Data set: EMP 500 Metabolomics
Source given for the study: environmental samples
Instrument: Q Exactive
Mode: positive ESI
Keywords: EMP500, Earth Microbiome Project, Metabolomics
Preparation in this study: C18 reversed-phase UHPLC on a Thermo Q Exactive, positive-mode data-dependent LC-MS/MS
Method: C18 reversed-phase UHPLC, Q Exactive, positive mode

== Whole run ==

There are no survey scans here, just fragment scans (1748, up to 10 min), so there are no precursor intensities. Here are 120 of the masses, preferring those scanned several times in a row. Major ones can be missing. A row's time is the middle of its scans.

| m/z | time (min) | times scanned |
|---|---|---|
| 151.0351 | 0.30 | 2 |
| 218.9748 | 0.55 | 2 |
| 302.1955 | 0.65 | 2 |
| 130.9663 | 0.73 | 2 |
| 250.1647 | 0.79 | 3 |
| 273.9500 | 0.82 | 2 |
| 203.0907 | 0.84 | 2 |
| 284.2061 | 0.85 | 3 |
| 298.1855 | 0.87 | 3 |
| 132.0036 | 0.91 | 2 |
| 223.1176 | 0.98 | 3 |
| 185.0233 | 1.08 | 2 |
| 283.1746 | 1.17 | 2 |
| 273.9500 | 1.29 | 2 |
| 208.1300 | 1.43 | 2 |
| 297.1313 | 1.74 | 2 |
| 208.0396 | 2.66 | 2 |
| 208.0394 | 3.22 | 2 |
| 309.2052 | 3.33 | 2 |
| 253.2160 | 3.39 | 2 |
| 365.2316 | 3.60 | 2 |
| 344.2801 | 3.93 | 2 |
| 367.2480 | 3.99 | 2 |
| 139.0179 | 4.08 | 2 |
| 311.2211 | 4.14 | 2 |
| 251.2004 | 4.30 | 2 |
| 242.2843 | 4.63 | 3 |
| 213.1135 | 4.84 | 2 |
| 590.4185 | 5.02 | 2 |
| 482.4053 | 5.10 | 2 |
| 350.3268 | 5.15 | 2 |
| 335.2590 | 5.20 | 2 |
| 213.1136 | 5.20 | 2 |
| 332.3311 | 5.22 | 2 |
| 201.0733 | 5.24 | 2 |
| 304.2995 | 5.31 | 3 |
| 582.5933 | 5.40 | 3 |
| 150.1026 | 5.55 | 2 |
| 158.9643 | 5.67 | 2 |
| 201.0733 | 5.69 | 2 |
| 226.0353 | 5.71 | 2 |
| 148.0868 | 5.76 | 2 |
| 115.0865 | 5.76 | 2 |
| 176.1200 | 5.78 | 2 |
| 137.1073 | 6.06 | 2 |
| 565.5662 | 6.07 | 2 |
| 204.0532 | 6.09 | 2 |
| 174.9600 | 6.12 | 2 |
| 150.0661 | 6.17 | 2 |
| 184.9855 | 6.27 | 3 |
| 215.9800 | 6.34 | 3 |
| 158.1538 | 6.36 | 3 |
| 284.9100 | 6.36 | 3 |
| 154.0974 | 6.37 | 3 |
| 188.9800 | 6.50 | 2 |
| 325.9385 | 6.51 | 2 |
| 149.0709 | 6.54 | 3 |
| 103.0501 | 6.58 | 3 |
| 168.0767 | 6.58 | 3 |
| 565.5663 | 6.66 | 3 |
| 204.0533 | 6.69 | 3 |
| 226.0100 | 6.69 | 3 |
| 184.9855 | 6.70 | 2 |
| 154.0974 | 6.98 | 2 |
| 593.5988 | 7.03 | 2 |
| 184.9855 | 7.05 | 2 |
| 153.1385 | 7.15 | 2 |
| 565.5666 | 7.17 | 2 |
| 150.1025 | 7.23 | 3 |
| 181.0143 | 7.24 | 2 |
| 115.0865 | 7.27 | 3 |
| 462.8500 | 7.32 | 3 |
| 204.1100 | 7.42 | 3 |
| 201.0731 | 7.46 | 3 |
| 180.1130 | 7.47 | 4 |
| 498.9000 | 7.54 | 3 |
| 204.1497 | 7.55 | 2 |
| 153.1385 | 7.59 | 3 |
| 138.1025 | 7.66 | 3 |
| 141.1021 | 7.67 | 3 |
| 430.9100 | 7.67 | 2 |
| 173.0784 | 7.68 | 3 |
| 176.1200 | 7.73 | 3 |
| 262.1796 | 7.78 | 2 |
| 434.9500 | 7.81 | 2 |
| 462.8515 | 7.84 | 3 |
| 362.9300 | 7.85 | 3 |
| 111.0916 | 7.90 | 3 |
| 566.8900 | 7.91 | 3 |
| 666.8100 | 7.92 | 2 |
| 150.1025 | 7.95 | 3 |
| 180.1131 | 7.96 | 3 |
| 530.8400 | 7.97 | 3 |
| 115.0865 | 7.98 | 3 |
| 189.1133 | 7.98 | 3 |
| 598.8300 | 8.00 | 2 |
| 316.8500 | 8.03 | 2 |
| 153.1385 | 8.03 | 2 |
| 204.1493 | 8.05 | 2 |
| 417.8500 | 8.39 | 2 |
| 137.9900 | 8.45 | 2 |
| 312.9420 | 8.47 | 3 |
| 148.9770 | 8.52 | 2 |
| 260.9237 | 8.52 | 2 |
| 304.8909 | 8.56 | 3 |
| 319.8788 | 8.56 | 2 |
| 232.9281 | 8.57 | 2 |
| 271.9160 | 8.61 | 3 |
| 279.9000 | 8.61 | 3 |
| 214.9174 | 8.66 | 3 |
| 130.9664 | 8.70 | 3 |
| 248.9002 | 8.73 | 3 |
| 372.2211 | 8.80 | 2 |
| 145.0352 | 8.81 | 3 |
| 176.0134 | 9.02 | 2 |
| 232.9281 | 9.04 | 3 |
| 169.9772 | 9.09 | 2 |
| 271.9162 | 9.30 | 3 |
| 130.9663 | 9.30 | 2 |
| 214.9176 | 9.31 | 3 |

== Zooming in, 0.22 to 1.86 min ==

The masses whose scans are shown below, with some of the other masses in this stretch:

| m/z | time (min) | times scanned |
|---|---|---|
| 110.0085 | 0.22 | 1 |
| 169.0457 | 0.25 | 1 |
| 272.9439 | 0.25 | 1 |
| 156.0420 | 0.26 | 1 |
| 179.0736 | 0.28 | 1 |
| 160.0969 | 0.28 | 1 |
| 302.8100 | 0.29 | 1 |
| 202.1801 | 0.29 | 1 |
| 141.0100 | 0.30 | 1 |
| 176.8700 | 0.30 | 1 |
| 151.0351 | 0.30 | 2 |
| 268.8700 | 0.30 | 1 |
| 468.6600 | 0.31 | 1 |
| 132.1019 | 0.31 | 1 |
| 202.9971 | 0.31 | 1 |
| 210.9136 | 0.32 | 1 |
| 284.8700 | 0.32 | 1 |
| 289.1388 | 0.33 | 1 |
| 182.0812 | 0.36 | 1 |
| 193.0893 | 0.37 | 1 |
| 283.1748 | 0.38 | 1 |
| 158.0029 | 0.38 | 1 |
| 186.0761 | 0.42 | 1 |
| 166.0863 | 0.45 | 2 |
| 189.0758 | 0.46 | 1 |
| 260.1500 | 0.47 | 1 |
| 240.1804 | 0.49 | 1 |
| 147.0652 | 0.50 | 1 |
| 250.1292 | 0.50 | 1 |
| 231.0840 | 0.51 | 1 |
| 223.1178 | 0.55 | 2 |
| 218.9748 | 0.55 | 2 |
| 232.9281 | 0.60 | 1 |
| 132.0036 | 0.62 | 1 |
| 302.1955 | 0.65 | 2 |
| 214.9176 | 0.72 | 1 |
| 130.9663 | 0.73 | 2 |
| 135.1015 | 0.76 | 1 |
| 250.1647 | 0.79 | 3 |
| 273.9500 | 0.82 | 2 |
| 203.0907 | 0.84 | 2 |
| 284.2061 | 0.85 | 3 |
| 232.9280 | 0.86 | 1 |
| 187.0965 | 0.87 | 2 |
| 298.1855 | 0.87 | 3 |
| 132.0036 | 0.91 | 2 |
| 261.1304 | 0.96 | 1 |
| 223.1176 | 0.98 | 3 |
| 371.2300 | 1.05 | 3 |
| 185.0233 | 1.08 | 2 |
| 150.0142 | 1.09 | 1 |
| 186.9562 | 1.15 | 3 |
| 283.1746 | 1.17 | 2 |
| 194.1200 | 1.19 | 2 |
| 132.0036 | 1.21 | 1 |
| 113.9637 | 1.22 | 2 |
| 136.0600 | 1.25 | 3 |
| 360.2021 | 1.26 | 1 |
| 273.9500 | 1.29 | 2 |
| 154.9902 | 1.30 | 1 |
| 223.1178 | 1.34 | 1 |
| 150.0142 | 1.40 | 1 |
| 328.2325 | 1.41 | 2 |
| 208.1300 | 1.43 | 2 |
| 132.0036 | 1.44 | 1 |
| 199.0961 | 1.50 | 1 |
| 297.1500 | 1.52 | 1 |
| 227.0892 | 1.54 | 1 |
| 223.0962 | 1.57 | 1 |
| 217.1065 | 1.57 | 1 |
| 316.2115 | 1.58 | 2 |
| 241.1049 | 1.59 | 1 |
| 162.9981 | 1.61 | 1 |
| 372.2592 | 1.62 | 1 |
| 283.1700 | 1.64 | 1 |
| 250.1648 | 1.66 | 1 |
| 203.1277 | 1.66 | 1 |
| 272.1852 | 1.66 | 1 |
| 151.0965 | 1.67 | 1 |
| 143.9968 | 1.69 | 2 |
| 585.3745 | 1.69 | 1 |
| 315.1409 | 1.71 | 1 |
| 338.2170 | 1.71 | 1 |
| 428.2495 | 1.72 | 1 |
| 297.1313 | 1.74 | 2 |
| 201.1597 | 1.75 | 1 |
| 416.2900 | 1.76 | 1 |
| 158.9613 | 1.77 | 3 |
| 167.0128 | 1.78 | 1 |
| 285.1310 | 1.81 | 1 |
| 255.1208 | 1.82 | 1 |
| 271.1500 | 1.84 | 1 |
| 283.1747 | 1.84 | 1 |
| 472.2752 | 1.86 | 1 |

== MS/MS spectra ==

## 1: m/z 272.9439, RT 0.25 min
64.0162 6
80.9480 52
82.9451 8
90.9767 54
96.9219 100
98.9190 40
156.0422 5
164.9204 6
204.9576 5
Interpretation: Likely inorganic or metal-containing ion.

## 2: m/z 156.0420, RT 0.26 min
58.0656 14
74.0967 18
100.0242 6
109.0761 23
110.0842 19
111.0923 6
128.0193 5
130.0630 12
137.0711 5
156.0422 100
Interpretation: Ion formula probably C3H11NO4P+. A better scan would help confirm this.

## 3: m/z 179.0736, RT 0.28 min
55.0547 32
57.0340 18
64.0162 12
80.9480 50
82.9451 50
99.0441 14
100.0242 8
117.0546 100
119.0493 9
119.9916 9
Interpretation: [M]+ of C7H15O3S, probably (4-carboxy-3-hydroxybutyl)-dimethylsulfanium, C[S+](C)CCC(O)CC(=O)O. Class: Hydroxy acids and derivatives.
Ranked candidates for C7H15O3S [M]+:
  (4-carboxy-3-hydroxybutyl)-dimethylsulfanium, C[S+](C)CCC(O)CC(=O)O, p=0.78
  other, p=0.22
Peaks:
  117.0546: C5H9O3+ (piece *CCC(O)CC(=O)O)
  99.0441: C5H7O2+
  57.0340: C3H5O+
  55.0547: C4H7+

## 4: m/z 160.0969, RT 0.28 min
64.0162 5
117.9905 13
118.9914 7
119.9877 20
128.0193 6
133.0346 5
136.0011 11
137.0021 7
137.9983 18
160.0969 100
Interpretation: Ion formula C7H14NO3+; adduct and structure open. A better scan would help confirm this.

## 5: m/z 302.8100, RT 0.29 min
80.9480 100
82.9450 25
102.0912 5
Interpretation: Likely inorganic or metal-containing ion.

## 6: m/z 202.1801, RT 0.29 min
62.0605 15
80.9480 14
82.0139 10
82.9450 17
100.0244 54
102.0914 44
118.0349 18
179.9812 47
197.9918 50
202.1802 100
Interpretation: Ion formula C11H24NO2+; adduct and structure open. Some main peaks are unassigned, so the spectrum may be mixed.

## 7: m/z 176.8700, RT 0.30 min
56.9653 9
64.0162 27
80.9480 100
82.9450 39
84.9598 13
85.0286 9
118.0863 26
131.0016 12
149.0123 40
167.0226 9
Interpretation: Likely inorganic or metal-containing ion. A better scan would help confirm this.

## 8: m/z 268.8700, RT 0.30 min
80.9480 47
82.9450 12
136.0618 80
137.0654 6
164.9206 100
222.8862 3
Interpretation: Likely inorganic or metal-containing ion.

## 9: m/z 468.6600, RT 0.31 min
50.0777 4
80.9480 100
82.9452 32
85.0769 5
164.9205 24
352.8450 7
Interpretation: Likely inorganic or metal-containing ion.

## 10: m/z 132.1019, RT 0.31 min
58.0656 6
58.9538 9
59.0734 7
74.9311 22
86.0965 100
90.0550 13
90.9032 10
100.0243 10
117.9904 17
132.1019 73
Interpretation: Likely formula C6H13NO2 ([M+H]+, ion C6H14NO2+). Class: Carboxylic acids and derivatives.
Ranked candidates for C6H13NO2 [M+H]+:
  Leucine, CC(C)CC(N)C(=O)O, p=0.07
  2-(propylamino)propanoic acid, CCCNC(C)C(=O)O, p=0.04
  Isoleucine, CCC(C)C(N)C(=O)O, p=0.04
  other, p=0.85
Peaks:
  132.1019: C6H14NO2+ precursor
  90.0550: C3H8NO2+ (loss of C3H6)
  86.0965: C5H12N+ (loss of CH2O2)
  58.0656: C3H8N+ (loss of C3H6O2)

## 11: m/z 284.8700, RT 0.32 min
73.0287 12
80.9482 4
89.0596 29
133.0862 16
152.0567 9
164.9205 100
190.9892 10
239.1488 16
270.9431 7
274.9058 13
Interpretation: Low-mass fragments fit 73.0287 C3H5O2+. No confident formula. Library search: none.

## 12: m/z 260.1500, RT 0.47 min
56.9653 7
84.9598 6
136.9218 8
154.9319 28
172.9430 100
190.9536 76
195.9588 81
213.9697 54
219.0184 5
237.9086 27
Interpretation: Ion formula probably C12H22NO5+. Some main peaks are unassigned, so the spectrum may be mixed.

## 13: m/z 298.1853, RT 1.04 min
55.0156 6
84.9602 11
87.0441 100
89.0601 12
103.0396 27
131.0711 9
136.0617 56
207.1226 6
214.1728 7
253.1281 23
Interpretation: Likely formula C12H24O7 ([M+NH4]+, ion C12H28NO7+).
Ranked candidates for C12H24O7 [M+NH4]+:
  O=CCOCCOCCOCCOCCOCCO, p=0.07
  1,4,7,10,13,16-hexaoxacyclooctadecan-2-ol, OC1COCCOCCOCCOCCOCCO1, p=0.05
  other, p=0.88
Peaks:
  253.1281: C10H21O7+ (loss of C2H7N)
  207.1226: C9H19O5+ (loss of C3H9NO2)
  131.0711: C6H11O3+
  103.0396: C4H7O3+
  89.0601: C4H9O2+
  87.0441: C4H7O2+

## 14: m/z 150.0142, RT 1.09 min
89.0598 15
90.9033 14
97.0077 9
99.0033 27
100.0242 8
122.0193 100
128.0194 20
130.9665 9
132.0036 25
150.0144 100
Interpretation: Mass differences fit H2O to 132.0036, CO to 122.0193. No confident formula. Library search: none.

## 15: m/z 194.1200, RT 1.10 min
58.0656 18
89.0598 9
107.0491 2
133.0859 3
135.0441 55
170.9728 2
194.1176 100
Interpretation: Likely formula C11H15NO2 ([M+H]+, ion C11H16NO2+).
Ranked candidates for C11H15NO2 [M+H]+:
  Butyl 4-aminobenzoate, CCCCOC(=O)c1ccc(N)cc1, p=0.20
  pentyl pyridine-4-carboxylate, CCCCCOC(=O)c1ccncc1, p=0.04
  other, p=0.76
Peaks:
  194.1176: C11H16NO2+ precursor
  135.0441: C8H7O2+ (loss of C3H9N)
  58.0656: C3H8N+

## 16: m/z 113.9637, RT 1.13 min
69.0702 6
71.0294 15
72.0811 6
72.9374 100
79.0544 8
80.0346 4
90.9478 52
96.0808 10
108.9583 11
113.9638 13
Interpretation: Reads as iron adduct ion (FeC2H4NO+).

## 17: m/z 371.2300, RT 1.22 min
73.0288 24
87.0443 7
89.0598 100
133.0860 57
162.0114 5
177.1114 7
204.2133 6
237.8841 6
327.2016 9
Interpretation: Likely Octaethylene glycol, OCCOCCOCCOCCOCCOCCOCCOCCO or a close isomer (C16H34O9, [M+H]+).
Ranked candidates for C16H34O9 [M+H]+:
  Octaethylene glycol, OCCOCCOCCOCCOCCOCCOCCOCCO, p=0.46
  other, p=0.54
Peaks:
  327.2016: C14H31O8+ (loss of C2H4O)
  177.1114: C8H17O4+
  133.0860: C6H13O3+
  89.0598: C4H9O2+
  87.0443: C4H7O2+
  73.0288: C3H5O2+

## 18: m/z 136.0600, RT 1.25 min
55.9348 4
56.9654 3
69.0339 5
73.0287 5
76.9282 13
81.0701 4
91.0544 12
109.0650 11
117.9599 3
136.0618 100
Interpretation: Ion formula probably C4H10NO4+. May be an in-source fragment.

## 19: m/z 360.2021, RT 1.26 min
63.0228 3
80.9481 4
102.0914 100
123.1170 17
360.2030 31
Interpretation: Likely formula C17H29NO7 ([M+H]+, ion C17H30NO7+). A better scan would help confirm this.
Ranked candidates for C17H29NO7 [M+H]+:
  CC1(C)CC(OC(=O)CC(CC(=O)O)C(=O)O)CC(C)(C)N1CCO (in silico), p=0.11
  other, p=0.89
Peaks:
  360.2030: C17H30NO7+ precursor
  123.1170: C9H15+
  102.0914: C5H12NO+

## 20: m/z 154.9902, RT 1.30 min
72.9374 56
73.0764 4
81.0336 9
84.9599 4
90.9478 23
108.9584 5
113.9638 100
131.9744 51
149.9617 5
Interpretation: Likely inorganic or metal-containing ion.

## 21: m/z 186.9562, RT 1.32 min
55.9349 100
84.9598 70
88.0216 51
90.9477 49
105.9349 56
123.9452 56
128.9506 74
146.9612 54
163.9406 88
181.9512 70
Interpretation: Likely inorganic or metal-containing ion.

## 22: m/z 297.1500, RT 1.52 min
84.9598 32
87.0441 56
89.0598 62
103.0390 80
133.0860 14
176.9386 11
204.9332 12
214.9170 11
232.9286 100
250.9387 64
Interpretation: Low-mass fragments fit 103.0390 C4H7O3+, 89.0598 C4H9O2+, 87.0441 C4H7O2+. No confident formula. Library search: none.

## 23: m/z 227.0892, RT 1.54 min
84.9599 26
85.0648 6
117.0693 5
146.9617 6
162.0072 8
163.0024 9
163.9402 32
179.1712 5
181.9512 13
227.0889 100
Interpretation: Likely inorganic or metal-containing ion.

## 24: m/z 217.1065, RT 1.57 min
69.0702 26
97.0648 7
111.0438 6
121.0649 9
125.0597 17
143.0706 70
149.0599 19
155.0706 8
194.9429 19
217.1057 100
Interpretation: Likely formula C10H16O5 ([M+H]+, ion C10H17O5+). A better scan would help confirm this.
Peaks:
  217.1057: C10H17O5+ precursor
  155.0706: C8H11O3+ (loss of C2H6O2)
  149.0599: C9H9O2+
  143.0706: C7H11O3+ (loss of C3H6O2)
  125.0597: C7H9O2+ (loss of C3H8O3)
  121.0649: C8H9O+
  111.0438: C6H7O2+
  97.0648: C6H9O+
  69.0702: C5H9+

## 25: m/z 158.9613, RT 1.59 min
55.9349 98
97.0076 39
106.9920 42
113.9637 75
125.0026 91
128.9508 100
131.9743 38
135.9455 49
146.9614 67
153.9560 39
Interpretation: Likely salt cluster ion.

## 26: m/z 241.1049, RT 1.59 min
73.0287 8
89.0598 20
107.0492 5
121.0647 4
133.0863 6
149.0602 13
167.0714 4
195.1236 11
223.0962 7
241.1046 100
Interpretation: Low-mass fragments fit 167.0714 C9H11O3+, 89.0598 C4H9O2+, 73.0287 C3H5O2+. No confident formula. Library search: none.

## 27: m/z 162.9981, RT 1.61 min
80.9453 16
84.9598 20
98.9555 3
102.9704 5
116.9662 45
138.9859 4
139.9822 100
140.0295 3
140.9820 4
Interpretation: Likely inorganic or metal-containing ion. A better scan would help confirm this.

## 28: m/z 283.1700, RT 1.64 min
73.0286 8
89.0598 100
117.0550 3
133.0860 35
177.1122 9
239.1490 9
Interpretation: Low-mass fragments fit 89.0598 C4H9O2+, 73.0286 C3H5O2+. No confident formula. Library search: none.

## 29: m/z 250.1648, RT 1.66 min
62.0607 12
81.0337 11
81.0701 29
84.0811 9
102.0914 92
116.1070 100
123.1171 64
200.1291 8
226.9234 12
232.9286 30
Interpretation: Ion formula probably C11H24NO5+.
Peaks:
  200.1291: C10H18NO3+
  123.1171: C9H15+
  81.0701: C6H9+
  81.0337: C5H5O+

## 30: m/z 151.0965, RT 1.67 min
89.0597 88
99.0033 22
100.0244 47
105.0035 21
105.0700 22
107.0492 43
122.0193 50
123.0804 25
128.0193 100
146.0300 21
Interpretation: Ion formula C6H15O4+; adduct and structure open. Some main peaks are unassigned, so the spectrum may be mixed.

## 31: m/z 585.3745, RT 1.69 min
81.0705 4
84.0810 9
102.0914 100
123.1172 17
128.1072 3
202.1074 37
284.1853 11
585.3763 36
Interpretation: Ion formula probably C30H53N2O9+.
Ranked candidates for C30H52N2O9 [M+H]+:
  CC1(C)CC(OC(=O)CCC(=O)OC2CC(C)(C)N(CCOC(=O)CCC(=O)O)C(C)(C)C2)CC(C)(C)N1CCO (in silico), p=0.10
  other, p=0.90
Peaks:
  585.3763: C30H53N2O9+ precursor
  284.1853: C15H26NO4+
  202.1074: C9H16NO4+
  123.1172: C9H15+
  102.0914: C5H12NO+
  84.0810: C5H10N+

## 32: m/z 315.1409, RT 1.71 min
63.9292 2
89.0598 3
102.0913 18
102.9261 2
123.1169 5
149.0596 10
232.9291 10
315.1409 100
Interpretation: Ion formula C13H24NaO7+; adduct and structure open. This ion alone may not settle the call.

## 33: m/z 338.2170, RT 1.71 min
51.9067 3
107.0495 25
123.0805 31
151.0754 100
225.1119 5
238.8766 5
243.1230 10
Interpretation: Ion formula probably C15H32NO7+. This ion alone may not settle the call.
Peaks:
  243.1230: C12H19O5+
  225.1119: C12H17O4+
  151.0754: C9H11O2+
  123.0805: C8H11O+
  107.0495: C7H7O+

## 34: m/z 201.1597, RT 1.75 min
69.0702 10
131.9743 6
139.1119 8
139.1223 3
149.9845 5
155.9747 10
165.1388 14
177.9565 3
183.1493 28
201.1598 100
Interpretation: Likely formula C10H20N2O2 ([M+H]+, ion C10H21N2O2+).
Peaks:
  201.1598: C10H21N2O2+ precursor
  183.1493: C10H19N2O+ (loss of H2O)
  165.1388: C10H17N2+ (loss of 2 H2O)
  139.1223: C8H15N2+ (loss of C2H6O2)
  139.1119: C9H15O+ (loss of CH6N2O)
  69.0702: C5H9+

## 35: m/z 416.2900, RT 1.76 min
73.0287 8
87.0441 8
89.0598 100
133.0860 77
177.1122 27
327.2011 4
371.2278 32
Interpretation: Low-mass fragments fit 89.0598 C4H9O2+, 87.0441 C4H7O2+, 73.0287 C3H5O2+. No confident formula. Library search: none.

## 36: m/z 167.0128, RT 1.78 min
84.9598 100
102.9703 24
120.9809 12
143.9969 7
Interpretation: Reads as calcium adduct ion (CaC5H7N2O2+).

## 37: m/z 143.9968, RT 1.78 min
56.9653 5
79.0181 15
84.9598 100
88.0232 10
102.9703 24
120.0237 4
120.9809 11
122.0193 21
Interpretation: Likely inorganic or metal-containing ion. A better scan would help confirm this.

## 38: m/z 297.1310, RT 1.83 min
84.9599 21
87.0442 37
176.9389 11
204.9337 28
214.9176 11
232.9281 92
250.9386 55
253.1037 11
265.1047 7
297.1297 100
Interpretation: Likely inorganic or metal-containing ion.

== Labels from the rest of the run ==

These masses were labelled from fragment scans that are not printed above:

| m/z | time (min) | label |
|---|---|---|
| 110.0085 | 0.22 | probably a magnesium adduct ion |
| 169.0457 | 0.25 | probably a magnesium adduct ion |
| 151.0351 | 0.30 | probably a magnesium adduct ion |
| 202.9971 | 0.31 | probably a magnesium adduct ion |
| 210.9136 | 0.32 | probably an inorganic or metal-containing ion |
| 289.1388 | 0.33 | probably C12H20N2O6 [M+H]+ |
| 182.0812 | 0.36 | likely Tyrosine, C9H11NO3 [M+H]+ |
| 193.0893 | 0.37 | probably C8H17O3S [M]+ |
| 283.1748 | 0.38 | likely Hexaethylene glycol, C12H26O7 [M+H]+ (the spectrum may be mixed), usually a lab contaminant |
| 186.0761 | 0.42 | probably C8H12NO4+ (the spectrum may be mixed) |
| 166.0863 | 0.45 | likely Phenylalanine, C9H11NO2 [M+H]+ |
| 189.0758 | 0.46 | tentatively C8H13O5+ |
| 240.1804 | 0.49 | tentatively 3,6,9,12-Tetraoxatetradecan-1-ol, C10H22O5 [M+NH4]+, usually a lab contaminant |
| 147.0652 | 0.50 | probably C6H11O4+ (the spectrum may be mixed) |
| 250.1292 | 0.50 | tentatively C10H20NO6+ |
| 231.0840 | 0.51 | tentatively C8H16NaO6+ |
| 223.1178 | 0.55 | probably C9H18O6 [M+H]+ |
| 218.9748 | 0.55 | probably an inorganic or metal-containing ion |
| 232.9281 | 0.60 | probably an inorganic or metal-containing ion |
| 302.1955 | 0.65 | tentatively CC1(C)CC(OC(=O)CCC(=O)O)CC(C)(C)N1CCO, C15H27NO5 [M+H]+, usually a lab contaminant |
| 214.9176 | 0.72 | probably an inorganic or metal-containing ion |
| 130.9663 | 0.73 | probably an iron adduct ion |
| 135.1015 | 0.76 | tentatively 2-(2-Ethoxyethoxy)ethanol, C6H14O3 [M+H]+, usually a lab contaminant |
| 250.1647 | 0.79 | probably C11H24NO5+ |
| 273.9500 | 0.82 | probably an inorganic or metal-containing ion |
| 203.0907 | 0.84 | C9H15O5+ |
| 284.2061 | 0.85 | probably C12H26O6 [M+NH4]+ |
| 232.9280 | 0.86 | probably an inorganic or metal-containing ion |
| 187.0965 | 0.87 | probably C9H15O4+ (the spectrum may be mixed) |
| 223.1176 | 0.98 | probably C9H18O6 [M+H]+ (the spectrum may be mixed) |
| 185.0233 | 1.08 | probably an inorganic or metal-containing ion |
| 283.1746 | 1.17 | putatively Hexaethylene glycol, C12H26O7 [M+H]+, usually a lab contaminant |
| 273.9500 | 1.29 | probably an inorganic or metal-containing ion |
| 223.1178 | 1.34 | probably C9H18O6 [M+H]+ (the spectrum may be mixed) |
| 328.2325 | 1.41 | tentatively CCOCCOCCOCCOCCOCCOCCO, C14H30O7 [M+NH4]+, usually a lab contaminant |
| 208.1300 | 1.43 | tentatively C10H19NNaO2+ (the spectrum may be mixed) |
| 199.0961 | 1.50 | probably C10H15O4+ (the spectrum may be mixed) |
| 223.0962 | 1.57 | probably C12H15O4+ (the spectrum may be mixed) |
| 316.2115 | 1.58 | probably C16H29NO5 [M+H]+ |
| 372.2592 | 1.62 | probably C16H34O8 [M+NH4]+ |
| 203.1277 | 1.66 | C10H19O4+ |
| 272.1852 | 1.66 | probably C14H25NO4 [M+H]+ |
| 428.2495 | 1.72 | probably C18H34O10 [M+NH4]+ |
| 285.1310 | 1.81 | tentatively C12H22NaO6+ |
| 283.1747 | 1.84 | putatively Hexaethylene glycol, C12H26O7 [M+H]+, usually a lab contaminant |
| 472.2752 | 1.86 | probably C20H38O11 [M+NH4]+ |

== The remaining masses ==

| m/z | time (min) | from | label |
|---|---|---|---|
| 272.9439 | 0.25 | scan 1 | probably an inorganic or metal-containing ion |
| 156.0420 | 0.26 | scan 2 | tentatively C3H11NO4P+ |
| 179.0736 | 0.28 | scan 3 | likely (4-carboxy-3-hydroxybutyl)-dimethylsulfanium, C7H15O3S [M]+ |
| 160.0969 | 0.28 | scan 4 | probably C7H14NO3+ |
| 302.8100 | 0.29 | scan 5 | probably an inorganic or metal-containing ion |
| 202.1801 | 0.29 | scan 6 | probably C11H24NO2+ (the spectrum may be mixed) |
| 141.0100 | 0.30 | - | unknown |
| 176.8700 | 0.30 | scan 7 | probably an inorganic or metal-containing ion |
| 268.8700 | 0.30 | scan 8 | probably an inorganic or metal-containing ion |
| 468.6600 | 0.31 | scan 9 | probably an inorganic or metal-containing ion |
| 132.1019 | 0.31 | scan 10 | probably C6H13NO2 [M+H]+ |
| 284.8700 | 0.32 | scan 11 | unknown |
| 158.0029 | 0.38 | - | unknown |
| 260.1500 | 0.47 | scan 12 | tentatively C12H22NO5+ (the spectrum may be mixed) |
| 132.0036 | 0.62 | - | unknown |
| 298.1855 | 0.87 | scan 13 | probably C12H24O7 [M+NH4]+ |
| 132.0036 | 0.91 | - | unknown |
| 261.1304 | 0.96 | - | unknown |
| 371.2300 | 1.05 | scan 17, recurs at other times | likely Octaethylene glycol or an isomer, C16H34O9 [M+H]+, usually a lab contaminant (perhaps background, or a peak's tail) |
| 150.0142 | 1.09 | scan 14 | unknown |
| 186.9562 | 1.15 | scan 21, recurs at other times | probably an inorganic or metal-containing ion (perhaps background, or a peak's tail) |
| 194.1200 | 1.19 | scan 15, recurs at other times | probably C11H15NO2 [M+H]+ (perhaps background, or a peak's tail) |
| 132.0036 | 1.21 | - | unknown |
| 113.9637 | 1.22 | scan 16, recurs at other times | probably an iron adduct ion (perhaps background, or a peak's tail) |
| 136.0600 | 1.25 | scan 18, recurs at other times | tentatively C4H10NO4+ (perhaps background, or a peak's tail) |
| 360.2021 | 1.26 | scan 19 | probably C17H29NO7 [M+H]+ |
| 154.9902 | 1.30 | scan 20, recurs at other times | probably an inorganic or metal-containing ion (perhaps background, or a peak's tail) |
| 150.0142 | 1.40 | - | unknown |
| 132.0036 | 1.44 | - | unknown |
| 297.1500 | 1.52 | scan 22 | unknown |
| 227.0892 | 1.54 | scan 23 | probably an inorganic or metal-containing ion |
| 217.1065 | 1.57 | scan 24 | probably C10H16O5 [M+H]+ |
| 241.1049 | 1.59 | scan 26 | unknown |
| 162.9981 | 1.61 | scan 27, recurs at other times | probably an inorganic or metal-containing ion (perhaps background, or a peak's tail) |
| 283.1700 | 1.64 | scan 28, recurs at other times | unknown (perhaps background, or a peak's tail) |
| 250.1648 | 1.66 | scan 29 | tentatively C11H24NO5+ |
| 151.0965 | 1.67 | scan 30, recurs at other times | probably C6H15O4+ (the spectrum may be mixed) (perhaps background, or a peak's tail) |
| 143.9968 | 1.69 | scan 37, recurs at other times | probably an inorganic or metal-containing ion (perhaps background, or a peak's tail) |
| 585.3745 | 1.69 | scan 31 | tentatively C30H53N2O9+ |
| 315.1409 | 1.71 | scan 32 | probably C13H24NaO7+ |
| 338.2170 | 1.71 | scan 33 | tentatively C15H32NO7+ |
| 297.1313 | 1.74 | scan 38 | probably an inorganic or metal-containing ion |
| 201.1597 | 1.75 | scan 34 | probably C10H20N2O2 [M+H]+ |
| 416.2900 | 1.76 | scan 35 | unknown |
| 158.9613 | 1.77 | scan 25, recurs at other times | probably a salt cluster ion (perhaps background, or a peak's tail) |
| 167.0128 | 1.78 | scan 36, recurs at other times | probably a calcium adduct ion (perhaps background, or a peak's tail) |
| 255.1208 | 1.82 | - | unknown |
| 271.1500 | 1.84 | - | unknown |